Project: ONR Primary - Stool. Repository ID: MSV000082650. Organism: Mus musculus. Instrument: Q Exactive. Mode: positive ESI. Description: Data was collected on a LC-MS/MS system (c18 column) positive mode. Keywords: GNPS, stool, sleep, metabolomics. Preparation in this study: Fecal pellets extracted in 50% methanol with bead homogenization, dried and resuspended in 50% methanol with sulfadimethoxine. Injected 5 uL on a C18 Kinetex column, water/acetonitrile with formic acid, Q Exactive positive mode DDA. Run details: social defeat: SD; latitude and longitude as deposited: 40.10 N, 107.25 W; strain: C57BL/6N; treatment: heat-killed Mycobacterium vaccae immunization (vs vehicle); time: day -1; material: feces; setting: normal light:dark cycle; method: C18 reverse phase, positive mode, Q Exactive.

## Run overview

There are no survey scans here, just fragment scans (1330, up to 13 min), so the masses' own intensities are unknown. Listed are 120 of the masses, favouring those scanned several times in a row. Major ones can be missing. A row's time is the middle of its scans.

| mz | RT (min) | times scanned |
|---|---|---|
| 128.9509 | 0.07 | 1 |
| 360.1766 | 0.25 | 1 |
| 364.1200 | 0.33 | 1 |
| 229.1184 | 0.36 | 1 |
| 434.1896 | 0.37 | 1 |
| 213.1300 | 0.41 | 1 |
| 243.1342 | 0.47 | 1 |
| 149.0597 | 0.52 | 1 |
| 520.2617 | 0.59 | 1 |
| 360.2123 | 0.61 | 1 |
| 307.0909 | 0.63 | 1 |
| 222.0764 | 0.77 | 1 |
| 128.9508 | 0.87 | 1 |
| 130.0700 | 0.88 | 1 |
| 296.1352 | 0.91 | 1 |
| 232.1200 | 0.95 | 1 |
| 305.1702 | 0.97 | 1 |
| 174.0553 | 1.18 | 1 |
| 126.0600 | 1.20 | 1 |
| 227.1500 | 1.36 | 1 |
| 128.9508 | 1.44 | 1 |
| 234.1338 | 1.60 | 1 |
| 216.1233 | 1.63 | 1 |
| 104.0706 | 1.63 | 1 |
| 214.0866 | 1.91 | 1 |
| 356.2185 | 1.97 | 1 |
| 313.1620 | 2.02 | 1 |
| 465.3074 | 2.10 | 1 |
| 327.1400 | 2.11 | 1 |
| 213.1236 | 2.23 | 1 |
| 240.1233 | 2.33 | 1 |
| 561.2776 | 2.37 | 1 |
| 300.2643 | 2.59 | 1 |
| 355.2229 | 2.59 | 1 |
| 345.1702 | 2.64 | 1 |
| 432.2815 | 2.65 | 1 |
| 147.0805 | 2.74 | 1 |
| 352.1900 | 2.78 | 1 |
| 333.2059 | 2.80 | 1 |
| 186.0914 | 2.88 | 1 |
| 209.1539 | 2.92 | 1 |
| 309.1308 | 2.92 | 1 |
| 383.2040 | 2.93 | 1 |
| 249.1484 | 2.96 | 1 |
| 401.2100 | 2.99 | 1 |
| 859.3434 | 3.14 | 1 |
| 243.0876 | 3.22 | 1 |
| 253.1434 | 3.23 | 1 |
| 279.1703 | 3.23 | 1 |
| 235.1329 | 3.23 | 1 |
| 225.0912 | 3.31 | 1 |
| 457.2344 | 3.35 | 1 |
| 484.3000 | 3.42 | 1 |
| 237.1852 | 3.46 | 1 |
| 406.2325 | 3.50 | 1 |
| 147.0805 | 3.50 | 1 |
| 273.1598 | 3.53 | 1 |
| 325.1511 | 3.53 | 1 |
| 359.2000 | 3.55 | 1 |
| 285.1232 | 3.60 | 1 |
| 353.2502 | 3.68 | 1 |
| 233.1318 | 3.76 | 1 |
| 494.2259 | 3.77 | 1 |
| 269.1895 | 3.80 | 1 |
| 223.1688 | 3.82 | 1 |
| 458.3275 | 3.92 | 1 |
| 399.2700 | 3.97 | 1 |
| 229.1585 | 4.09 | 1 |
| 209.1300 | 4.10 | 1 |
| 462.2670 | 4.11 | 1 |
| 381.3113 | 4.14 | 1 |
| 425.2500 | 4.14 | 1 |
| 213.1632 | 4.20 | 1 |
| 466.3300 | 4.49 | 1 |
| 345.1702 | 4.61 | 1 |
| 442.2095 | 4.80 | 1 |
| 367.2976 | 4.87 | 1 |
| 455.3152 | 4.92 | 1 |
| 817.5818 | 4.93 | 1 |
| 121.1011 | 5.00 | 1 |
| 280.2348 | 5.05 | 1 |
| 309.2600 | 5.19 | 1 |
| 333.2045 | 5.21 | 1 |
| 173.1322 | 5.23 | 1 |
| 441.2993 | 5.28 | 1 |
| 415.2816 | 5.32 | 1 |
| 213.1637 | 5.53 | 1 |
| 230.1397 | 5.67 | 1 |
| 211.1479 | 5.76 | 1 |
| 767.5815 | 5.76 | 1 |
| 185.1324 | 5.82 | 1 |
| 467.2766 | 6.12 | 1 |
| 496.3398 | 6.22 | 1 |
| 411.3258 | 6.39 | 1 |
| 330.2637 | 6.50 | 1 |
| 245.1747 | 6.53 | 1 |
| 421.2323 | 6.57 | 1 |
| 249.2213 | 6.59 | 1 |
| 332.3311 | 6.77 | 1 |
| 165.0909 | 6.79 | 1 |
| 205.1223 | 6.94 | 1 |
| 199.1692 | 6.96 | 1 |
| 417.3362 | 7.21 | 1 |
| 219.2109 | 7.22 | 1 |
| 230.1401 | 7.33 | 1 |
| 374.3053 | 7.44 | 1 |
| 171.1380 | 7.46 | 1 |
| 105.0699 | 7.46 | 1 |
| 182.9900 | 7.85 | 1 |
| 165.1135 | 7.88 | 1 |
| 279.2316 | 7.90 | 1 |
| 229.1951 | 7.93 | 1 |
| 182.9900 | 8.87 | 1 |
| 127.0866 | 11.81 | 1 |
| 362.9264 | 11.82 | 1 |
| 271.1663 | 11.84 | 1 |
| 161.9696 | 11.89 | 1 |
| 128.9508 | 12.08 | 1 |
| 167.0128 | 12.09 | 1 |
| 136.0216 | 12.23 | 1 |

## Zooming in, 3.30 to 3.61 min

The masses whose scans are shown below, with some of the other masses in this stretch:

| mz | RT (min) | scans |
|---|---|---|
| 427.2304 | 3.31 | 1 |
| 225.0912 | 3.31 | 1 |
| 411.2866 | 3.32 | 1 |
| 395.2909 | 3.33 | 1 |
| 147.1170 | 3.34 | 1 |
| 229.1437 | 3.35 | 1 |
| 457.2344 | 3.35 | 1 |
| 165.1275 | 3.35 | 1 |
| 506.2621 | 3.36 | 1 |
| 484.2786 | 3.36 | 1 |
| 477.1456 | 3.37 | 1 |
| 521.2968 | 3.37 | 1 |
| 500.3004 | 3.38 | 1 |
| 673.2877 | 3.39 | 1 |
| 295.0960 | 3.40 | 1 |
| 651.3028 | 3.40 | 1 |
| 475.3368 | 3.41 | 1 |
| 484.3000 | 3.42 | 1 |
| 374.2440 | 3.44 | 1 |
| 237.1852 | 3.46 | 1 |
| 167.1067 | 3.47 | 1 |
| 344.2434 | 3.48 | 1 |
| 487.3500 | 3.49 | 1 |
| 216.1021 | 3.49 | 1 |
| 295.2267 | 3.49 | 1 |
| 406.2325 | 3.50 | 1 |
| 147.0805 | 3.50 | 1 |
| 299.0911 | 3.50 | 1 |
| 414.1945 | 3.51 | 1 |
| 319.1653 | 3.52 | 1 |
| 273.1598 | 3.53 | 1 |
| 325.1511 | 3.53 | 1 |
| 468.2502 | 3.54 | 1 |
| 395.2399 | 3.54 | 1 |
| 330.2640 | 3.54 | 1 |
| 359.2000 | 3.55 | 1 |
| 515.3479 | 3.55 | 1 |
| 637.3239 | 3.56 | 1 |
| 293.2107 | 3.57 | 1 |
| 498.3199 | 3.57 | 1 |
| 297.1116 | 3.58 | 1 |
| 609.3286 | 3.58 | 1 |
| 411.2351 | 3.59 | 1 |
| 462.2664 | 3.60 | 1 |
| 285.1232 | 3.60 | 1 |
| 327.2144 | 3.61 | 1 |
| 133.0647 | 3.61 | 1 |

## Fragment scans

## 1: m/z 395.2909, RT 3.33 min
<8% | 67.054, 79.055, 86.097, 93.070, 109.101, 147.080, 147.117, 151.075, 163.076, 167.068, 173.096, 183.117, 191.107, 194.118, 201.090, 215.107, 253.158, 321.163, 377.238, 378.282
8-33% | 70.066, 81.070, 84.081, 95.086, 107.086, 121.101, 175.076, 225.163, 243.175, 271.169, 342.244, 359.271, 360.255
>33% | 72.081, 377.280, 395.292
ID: Ion C22H39N2O4+, likely [M+H]+ of C22H38N2O4; structure open. Estimated probability 0.94.
Fragment ions: 67.054 C5H7+; 70.066 C4H8N+; 72.081 C4H10N+; 79.055 C6H7+; 81.070 C6H9+; 84.081 C5H10N+; 93.070 C7H9+; 95.086 C7H11+; 107.086 C8H11+; 109.101 C8H13+; 121.101 C9H13+; 147.117 C11H15+; 151.075 C9H11O2+; 175.076 C11H11O2+; 215.107 C14H15O2+; 342.244 C22H32NO2+ (loss of 2 H2O + NH3); 359.271 C22H35N2O2+ (loss of 2 H2O); 360.255 C22H34NO3+ (loss of H2O + NH3); 377.280 C22H37N2O3+ (loss of H2O); 395.292 precursor

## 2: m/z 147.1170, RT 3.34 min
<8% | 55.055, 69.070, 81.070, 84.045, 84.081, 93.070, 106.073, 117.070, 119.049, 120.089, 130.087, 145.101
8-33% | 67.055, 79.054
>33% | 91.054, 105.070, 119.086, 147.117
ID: Ion formula C11H15+; adduct and structure open. Possibly formed in the source. Estimated probability 1.00.
Fragment ions: 67.055 C5H7+ (loss of C6H8); 69.070 C5H9+ (loss of C6H6); 79.054 C6H7+ (loss of C5H8); 81.070 C6H9+ (loss of C5H6); 91.054 C7H7+ (loss of C4H8); 93.070 C7H9+ (loss of C4H6); 105.070 C8H9+ (loss of C3H6); 119.086 C9H11+ (loss of C2H4); 147.117 precursor

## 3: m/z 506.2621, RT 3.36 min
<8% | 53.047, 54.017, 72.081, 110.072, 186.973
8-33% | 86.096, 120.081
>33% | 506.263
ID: By mass alone: 120.081 C8H10N+, 86.096 C5H12N+, 72.081 C4H10N+. Formula: undetermined. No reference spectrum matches.

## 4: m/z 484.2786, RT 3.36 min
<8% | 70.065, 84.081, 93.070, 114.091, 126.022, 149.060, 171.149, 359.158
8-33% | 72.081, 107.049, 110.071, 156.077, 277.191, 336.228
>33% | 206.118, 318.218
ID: [M+H]+ of C27H37N3O5; best candidate, uncertain: CC(=O)NCCCCN(CCCNC(=O)CCc1ccc(O)cc1)C(=O)CCc1ccc(O)cc1. Estimated probability 0.64.
Structure candidates for C27H37N3O5 [M+H]+, most likely first: CC(=O)NCCCCN(CCCNC(=O)CCc1ccc(O)cc1)C(=O)CCc1ccc(O)cc1: 64%; none of these: 36%
Fragment ions: 70.065 C4H8N+; 72.081 C4H10N+; 107.049 C7H7O+; 110.071 C5H8N3+; 114.091 C6H12NO+; 149.060 C9H9O2+; 156.077 C6H10N3O2+; 206.118 C12H16NO2+; 277.191 C16H25N2O2+; 318.218 C18H28N3O2+; 336.228 C18H30N3O3+

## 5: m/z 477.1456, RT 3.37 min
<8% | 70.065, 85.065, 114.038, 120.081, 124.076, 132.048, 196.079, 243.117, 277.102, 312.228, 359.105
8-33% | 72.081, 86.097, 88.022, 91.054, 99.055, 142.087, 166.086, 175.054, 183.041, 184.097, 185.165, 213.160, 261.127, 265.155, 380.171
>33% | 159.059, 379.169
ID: Ion C19H30N2O8PS+, likely [M+H]+ of C19H29N2O8PS; structure open. Estimated probability 0.97.
Structure candidates for C19H29N2O8PS [M+H]+, most likely first: CC(C)(COP(=O)(O)O)C(O)C(=O)NCCC(=O)NCCSC(=O)Cc1ccccc1 (in silico): 22%; none of these: 78%
Fragment ions: 72.081 C4H10N+; 86.097 C5H12N+; 88.022 C3H6NS+; 91.054 C7H7+; 99.055 C4H7N2O+; 114.038 C5H8NS+; 120.081 C8H10N+; 124.076 C7H10NO+; 132.048 C5H10NOS+; 142.087 C7H12NO2+; 159.059 C6H11N2OS+; 166.086 C9H12NO2+; 184.097 C9H14NO3+; 185.165 C10H21N2O+; 213.160 C11H21N2O2+; 265.155 C14H21N2O3+; 379.169 C19H27N2O4S+ (loss of H3PO4)

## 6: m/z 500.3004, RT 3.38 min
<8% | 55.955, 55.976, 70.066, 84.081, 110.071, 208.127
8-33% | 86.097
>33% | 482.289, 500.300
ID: Ion formula probably C29H42NO6+. Estimated probability 0.71.
Structure candidates for C29H41NO6 [M+H]+, most likely first: CC1CC2CN3C(CCC4(C)C5(C)CC(=O)OC34CC3(C)C4CC(C)(O)CC(=O)C4CC(=O)C35)(C1)O2: 39%; none of these: 61%
Fragment ions: 70.066 C4H8N+; 84.081 C5H10N+; 86.097 C5H12N+; 482.289 C29H40NO5+ (loss of H2O); 500.300 precursor

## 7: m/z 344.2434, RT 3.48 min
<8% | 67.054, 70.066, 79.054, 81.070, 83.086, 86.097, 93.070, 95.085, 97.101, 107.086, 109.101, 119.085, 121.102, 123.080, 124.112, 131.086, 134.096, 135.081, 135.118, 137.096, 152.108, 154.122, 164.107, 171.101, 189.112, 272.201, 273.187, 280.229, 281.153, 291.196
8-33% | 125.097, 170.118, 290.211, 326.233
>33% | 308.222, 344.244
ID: Ion formula C18H34NO5+; adduct and structure open. Estimated probability 0.99.
Fragment ions: 67.054 C5H7+; 70.066 C4H8N+; 79.054 C6H7+; 81.070 C6H9+; 83.086 C6H11+; 86.097 C5H12N+; 93.070 C7H9+; 95.085 C7H11+; 97.101 C7H13+; 107.086 C8H11+; 109.101 C8H13+; 121.102 C9H13+; 123.080 C8H11O+; 124.112 C8H14N+; 125.097 C8H13O+; 131.086 C10H11+; 134.096 C9H12N+; 135.081 C9H11O+; 137.096 C9H13O+; 154.122 C9H16NO+; 164.107 C10H14NO+; 170.118 C9H16NO2+; 189.112 C9H17O4+; 272.201 C18H26NO+; 290.211 C18H28NO2+ (loss of 3 H2O); 291.196 C18H27O3+ (loss of 2 H2O + NH3); 308.222 C18H30NO3+ (loss of 2 H2O); 326.233 C18H32NO4+ (loss of H2O); 344.244 precursor

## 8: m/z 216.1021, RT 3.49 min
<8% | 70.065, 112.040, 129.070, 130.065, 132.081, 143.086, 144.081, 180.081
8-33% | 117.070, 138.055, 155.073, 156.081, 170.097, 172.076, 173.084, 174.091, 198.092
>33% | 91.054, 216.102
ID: Ion formula C13H14NO2+; adduct and structure open. Estimated probability 0.99.
Fragment ions: 91.054 C7H7+; 112.040 C5H6NO2+; 117.070 C9H9+ (loss of C4H5NO2); 129.070 C10H9+ (loss of C3H5NO2); 132.081 C9H10N+ (loss of C4H4O2); 138.055 C7H8NO2+ (loss of C6H6); 143.086 C11H11+ (loss of C2H3NO2); 144.081 C10H10N+ (loss of C3H4O2); 155.073 C11H9N+•; 156.081 C11H10N+ (loss of C2H4O2); 170.097 C12H12N+ (loss of CH2O2); 172.076 C11H10NO+ (loss of C2H4O); 173.084 C11H11NO+•; 174.091 C11H12NO+ (loss of C2H2O); 180.081 C13H10N+ (loss of 2 H2O); 198.092 C13H12NO+ (loss of H2O); 216.102 precursor

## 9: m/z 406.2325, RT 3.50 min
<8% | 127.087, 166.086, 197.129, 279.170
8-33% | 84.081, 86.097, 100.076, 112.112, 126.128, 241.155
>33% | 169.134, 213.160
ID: Ion C21H32N3O5+, likely [M+H]+ of C21H31N3O5; structure open. Estimated probability 0.96.
Fragment ions: 84.081 C5H10N+; 86.097 C5H12N+; 100.076 C5H10NO+; 112.112 C7H14N+; 126.128 C8H16N+; 127.087 C6H11N2O+; 169.134 C9H17N2O+; 197.129 C10H17N2O2+; 213.160 C11H21N2O2+; 241.155 C12H21N2O3+

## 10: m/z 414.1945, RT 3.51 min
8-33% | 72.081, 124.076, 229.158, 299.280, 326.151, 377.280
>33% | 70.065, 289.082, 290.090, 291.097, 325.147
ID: By mass alone: 124.076 C7H10NO+, 72.081 C4H10N+, 70.065 C4H8N+. Formula: undetermined. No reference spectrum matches.

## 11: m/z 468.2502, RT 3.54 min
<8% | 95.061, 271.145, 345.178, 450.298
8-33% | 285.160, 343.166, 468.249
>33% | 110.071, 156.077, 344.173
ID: By mass alone: 156.077 C6H10N3O2+, 110.071 C5H8N3+. Formula: undetermined. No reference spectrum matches.

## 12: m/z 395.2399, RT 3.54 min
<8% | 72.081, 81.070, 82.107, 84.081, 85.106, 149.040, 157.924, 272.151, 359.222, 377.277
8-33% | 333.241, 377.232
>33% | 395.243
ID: By mass alone: 84.081 C5H10N+, 81.070 C6H9+, 72.081 C4H10N+. Formula: undetermined. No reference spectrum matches.

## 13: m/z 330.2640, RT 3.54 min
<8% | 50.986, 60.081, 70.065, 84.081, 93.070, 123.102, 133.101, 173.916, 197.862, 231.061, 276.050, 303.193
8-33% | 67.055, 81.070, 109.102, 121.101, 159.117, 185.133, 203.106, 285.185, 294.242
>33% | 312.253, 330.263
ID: Ion formula C18H36NO4+; adduct and structure open. Estimated probability 0.99.
Fragment ions: 60.081 C3H10N+; 67.055 C5H7+; 70.065 C4H8N+; 81.070 C6H9+; 84.081 C5H10N+; 93.070 C7H9+; 109.102 C8H13+; 121.101 C9H13+; 133.101 C10H13+; 159.117 C12H15+; 294.242 C18H32NO2+ (loss of 2 H2O); 312.253 C18H34NO3+ (loss of H2O); 330.263 precursor

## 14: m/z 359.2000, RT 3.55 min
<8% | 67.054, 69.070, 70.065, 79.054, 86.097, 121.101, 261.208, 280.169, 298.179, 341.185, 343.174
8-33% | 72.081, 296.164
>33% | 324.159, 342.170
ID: By mass alone: 86.097 C5H12N+, 72.081 C4H10N+, 70.065 C4H8N+. Formula: undetermined. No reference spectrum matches.

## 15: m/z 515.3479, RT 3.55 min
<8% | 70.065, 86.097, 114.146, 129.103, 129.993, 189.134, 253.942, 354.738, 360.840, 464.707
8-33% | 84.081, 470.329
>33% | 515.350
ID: By mass alone: 129.103 C6H13N2O+, 86.097 C5H12N+, 84.081 C5H10N+, 70.065 C4H8N+. Formula: undetermined. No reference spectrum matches.

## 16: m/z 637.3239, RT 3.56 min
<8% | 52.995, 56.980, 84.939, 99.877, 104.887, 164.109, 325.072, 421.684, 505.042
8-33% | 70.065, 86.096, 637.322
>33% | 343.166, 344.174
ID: Ion formula probably C34H45N4O8+. This ion alone may not settle the call. Estimated probability 0.69.
Fragment ions: 70.065 C4H8N+; 86.096 C5H12N+; 343.166 C19H23N2O4+; 344.174 C19H24N2O4+•; 637.322 precursor

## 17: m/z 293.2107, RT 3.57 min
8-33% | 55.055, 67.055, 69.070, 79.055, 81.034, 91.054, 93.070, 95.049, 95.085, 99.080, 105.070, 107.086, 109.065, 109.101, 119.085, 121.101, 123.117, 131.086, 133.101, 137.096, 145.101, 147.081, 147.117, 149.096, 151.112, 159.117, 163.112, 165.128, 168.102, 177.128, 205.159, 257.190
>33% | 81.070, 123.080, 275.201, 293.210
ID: Ion formula C18H29O3+; adduct and structure open. Estimated probability 1.00.
Fragment ions: 55.055 C4H7+; 67.055 C5H7+; 69.070 C5H9+; 79.055 C6H7+; 81.034 C5H5O+; 81.070 C6H9+; 91.054 C7H7+; 93.070 C7H9+; 95.049 C6H7O+; 95.085 C7H11+; 99.080 C6H11O+; 105.070 C8H9+; 107.086 C8H11+; 109.065 C7H9O+; 109.101 C8H13+; 119.085 C9H11+; 121.101 C9H13+; 123.080 C8H11O+; 123.117 C9H15+; 131.086 C10H11+; 133.101 C10H13+; 137.096 C9H13O+; 145.101 C11H13+; 147.081 C10H11O+; 147.117 C11H15+; 149.096 C10H13O+; 151.112 C10H15O+; 159.117 C12H15+; 163.112 C11H15O+; 165.128 C11H17O+; 177.128 C12H17O+; 205.159 C14H21O+ (loss of C4H8O2); 257.190 C18H25O+ (loss of 2 H2O); 275.201 C18H27O2+ (loss of H2O); 293.210 precursor

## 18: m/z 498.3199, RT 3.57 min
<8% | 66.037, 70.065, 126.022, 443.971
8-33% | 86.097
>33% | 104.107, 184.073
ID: By mass alone: 104.107 C5H14NO+, 86.097 C5H12N+. Tentative formulas, best first: C30H44NO5+ 0.17. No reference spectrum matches.

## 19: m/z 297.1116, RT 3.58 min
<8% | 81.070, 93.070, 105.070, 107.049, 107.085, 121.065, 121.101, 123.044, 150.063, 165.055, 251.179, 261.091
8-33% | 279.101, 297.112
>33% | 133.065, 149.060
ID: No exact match. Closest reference: Enterolactone, O=C1OCC(Cc2cccc(O)c2)C1Cc1cccc(O)c1 ([M+H-H2O]+ 281.1172), shifted by +15.9949 (+O). Ion formula C18H17O4+. The scaffold is a hypothesis.
Fragment ions: 81.070 C6H9+; 105.070 C8H9+; 107.049 C7H7O+; 121.065 C8H9O+; 123.044 C7H7O2+; 133.065 C9H9O+; 149.060 C9H9O2+; 165.055 C9H9O3+; 261.091 C18H13O2+ (loss of 2 H2O); 279.101 C18H15O3+ (loss of H2O); 297.112 precursor

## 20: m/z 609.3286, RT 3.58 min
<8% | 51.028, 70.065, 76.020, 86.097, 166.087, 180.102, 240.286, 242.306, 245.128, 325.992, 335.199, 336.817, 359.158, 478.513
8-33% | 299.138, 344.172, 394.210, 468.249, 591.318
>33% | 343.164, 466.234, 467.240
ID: Ion C33H45N4O7+, likely [M+H]+ of C33H44N4O7; structure open. Estimated probability 0.97.
Fragment ions: 86.097 C5H12N+; 166.087 C9H12NO2+; 180.102 C10H14NO2+; 299.138 C17H19N2O3+; 343.164 C16H25NO7+•; 344.172 C19H24N2O4+•; 359.158 C14H23N4O7+; 466.234 C26H32N3O5+; 468.249 C26H34N3O5+; 591.318 C33H43N4O6+ (loss of H2O)

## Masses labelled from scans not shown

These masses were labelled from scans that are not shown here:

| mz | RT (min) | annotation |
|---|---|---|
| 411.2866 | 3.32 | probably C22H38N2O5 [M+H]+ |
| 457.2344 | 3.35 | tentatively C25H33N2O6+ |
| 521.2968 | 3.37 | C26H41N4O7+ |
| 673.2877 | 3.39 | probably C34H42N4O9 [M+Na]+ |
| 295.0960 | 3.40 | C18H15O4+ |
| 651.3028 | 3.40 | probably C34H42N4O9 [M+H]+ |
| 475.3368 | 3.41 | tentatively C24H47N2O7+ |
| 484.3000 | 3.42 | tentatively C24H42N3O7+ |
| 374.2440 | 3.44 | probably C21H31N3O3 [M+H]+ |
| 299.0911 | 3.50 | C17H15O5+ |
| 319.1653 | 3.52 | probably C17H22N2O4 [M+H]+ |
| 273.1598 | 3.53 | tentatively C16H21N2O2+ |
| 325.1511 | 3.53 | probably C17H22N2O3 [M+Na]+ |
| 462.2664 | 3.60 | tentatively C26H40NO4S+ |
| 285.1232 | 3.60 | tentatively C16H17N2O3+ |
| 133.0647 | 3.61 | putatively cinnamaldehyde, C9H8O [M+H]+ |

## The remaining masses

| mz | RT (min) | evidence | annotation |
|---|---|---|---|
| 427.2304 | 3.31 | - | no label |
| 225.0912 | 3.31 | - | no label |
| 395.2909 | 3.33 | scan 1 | probably C22H38N2O4 [M+H]+ |
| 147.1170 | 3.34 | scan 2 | C11H15+ |
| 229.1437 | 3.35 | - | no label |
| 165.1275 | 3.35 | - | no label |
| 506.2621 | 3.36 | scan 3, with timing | probably [M+Na]+ of the molecule that gives 484.2786 (C27H37N3O5) |
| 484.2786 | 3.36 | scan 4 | tentatively CC(=O)NCCCCN(CCCNC(=O)CCc1ccc(O)cc1)C(=O)CCc1ccc(O)cc1, C27H37N3O5 [M+H]+ |
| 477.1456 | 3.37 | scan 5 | probably C19H29N2O8PS [M+H]+ |
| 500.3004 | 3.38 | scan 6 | tentatively C29H42NO6+ |
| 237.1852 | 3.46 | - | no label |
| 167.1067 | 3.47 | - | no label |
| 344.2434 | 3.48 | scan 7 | C18H34NO5+ |
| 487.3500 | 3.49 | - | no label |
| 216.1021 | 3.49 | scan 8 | C13H14NO2+ |
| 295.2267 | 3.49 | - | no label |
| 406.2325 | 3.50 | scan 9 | probably C21H31N3O5 [M+H]+ |
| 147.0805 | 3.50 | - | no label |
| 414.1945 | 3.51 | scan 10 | no label |
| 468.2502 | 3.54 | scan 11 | no label |
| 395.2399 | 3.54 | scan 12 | no label |
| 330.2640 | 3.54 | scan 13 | C18H36NO4+ |
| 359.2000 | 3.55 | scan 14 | no label |
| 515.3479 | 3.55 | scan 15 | no label |
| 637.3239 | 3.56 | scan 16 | tentatively C34H45N4O8+ |
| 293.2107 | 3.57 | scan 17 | C18H29O3+ |
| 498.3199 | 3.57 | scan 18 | no label |
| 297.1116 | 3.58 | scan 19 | C18H17O4+ |
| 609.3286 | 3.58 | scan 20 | probably C33H44N4O7 [M+H]+ |
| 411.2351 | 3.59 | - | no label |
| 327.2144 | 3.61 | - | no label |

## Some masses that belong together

- At 3.36 min, 2 masses probably come from one molecule, tentatively CC(=O)NCCCCN(CCCNC(=O)CCc1ccc(O)cc1)C(=O)CCc1ccc(O)cc1 (C27H37N3O5): 484.2786 [M+H]+ and 506.2621 [M+Na]+.